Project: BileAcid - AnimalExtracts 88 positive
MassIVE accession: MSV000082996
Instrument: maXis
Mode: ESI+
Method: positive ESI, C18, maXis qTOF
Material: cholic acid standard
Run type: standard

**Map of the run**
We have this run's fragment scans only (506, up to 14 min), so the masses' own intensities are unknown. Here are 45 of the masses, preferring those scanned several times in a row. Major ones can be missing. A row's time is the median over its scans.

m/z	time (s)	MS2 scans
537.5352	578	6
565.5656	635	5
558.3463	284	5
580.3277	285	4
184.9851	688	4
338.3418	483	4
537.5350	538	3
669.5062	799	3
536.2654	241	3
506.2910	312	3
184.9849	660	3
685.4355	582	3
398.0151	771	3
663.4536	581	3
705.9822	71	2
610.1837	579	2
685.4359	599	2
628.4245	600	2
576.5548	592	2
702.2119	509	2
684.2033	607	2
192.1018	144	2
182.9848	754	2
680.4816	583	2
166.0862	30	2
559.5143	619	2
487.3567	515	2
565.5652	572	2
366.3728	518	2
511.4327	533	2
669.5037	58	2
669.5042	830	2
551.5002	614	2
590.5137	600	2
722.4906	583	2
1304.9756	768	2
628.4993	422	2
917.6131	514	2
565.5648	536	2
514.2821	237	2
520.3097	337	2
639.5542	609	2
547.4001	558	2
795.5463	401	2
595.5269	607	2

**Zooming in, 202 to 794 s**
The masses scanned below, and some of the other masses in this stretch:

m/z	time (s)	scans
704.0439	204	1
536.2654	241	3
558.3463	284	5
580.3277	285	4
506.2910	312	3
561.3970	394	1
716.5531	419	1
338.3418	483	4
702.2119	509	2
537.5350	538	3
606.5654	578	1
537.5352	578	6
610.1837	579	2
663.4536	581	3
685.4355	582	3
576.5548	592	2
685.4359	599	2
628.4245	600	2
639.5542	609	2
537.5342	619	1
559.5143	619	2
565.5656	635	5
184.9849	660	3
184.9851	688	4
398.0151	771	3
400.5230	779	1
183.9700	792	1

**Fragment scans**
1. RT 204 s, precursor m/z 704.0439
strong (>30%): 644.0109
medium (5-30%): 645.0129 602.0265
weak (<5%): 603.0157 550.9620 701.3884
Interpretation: Unknown.

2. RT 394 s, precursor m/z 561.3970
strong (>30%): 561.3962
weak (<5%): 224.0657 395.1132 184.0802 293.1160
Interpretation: Tentative composition C28H58NaO9+. Another ion of the same compound would help confirm this.

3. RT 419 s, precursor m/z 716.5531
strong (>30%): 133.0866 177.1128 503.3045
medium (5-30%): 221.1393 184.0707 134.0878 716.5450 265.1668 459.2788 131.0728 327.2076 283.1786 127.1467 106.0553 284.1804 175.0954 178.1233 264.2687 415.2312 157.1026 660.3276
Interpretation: Tentative composition C36H78NO12+. Confidence 0.55.
Annotated peaks: 716.5450 = C36H78NO12+ precursor | 503.3045 = C22H47O12+ | 459.2788 = C20H43O11+ | 264.2687 = C18H34N+ | 221.1393 = C10H21O5+ | 178.1233 = C11H16NO+ | 177.1128 = C8H17O4+ | 133.0866 = C6H13O3+
Possible structures for C36H74O12 [M+NH4]+ (probability): CCCCCCCCCCCCCCOCCOCCOCCOCCOCCOCCOCCOCCOCCOCCOCCO, p=0.23 | none of these, p=0.77

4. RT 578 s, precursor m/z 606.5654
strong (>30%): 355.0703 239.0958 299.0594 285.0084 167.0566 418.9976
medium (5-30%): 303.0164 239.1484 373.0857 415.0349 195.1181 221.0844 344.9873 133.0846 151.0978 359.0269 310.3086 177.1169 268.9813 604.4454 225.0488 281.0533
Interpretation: Reads as siloxane background ion. Confidence 0.95.

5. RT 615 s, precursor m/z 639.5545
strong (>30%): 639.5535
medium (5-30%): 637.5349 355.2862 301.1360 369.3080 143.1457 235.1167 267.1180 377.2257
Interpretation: Tentative composition C39H75O6+.

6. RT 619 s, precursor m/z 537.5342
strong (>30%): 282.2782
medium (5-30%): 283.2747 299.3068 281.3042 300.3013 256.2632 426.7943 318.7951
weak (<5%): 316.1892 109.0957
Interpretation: [M+H]+ of C34H68N2O2; a weak lead is N-[2-(hexadecanoylamino)ethyl]hexadecanamide, CCCCCCCCCCCCCCCC(=O)NCCNC(=O)CCCCCCCCCCCCCCC or something close to it. Confidence 0.60. Likely class: Fatty Acyls. This scan alone may not settle the call.
Annotated peaks: 299.3068 = C18H39N2O+ | 283.2747 = C17H35N2O+ | 282.2782 = C18H36NO+ | 256.2632 = C16H34NO+

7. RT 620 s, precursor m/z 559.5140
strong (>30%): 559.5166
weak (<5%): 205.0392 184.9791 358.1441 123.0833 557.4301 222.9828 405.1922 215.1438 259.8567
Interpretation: Elutes with scan 6, and the two masses fit one molecule, C34H68N2O2, as [M+H]+ there and [M+Na]+ here. That would make the ion C34H68N2NaO2+.

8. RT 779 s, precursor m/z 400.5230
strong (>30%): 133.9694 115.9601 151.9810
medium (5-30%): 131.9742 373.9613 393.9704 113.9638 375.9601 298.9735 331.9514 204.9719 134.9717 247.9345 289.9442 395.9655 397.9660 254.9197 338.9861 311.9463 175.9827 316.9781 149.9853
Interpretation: Reads as inorganic or metal-containing ion. Confidence 0.80.

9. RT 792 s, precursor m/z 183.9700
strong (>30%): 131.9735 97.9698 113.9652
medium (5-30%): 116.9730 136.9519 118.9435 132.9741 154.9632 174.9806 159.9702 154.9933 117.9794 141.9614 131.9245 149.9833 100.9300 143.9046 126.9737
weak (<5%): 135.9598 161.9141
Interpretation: Reads as inorganic or metal-containing ion. Confidence 0.65.

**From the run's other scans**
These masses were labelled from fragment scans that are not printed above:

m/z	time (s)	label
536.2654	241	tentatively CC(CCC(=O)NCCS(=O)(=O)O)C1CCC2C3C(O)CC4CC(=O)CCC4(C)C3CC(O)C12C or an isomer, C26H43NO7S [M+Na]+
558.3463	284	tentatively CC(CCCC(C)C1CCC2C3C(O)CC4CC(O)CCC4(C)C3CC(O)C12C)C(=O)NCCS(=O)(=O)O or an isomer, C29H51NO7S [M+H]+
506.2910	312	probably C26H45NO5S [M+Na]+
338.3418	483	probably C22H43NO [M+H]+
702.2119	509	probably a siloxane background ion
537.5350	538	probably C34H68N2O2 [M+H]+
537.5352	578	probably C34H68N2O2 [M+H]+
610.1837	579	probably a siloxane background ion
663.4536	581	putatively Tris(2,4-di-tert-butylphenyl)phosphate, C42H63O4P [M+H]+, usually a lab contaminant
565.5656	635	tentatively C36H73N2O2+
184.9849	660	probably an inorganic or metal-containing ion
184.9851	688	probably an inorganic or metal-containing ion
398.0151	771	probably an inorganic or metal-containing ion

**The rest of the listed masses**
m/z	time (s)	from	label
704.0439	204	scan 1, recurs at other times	unlabelled (perhaps background, or a peak's tail)
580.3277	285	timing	probably [M+Na]+ of the molecule that gives 558.3463 (C29H51NO7S)
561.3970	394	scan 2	tentatively C28H58NaO9+
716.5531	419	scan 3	tentatively C36H78NO12+, in a PEG-type series, so probably a contaminant
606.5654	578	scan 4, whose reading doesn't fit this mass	unlabelled
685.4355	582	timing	probably [M+Na]+ of the molecule that gives 663.4536 (putatively Tris(2,4-di-tert-butylphenyl)phosphate), usually a lab contaminant
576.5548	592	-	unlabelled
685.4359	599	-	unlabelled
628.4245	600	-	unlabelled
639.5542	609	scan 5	tentatively C39H75O6+
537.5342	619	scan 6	tentatively N-[2-(hexadecanoylamino)ethyl]hexadecanamide or an isomer, C34H68N2O2 [M+H]+, usually a lab contaminant
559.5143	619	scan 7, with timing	probably [M+Na]+ of the molecule that gives 537.5342 (tentatively N-[2-(hexadecanoylamino)ethyl]hexadecanamide or an isomer), usually a lab contaminant
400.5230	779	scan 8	probably an inorganic or metal-containing ion
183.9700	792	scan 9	probably an inorganic or metal-containing ion

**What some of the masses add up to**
- At 284 s, 2 masses probably come from one molecule, tentatively CC(CCCC(C)C1CCC2C3C(O)CC4CC(O)CCC4(C)C3CC(O)C12C)C(=O)NCCS(=O)(=O)O or an isomer (C29H51NO7S): 558.3463 [M+H]+ and 580.3277 [M+Na]+.
- At 581 s, 2 masses probably come from one molecule, putatively Tris(2,4-di-tert-butylphenyl)phosphate (C42H63O4P), usually a lab contaminant: 663.4536 [M+H]+ and 685.4355 [M+Na]+.
- At 619 s, 2 masses probably come from one molecule, tentatively N-[2-(hexadecanoylamino)ethyl]hexadecanamide or an isomer (C34H68N2O2), usually a lab contaminant: 537.5342 [M+H]+ and 559.5143 [M+Na]+.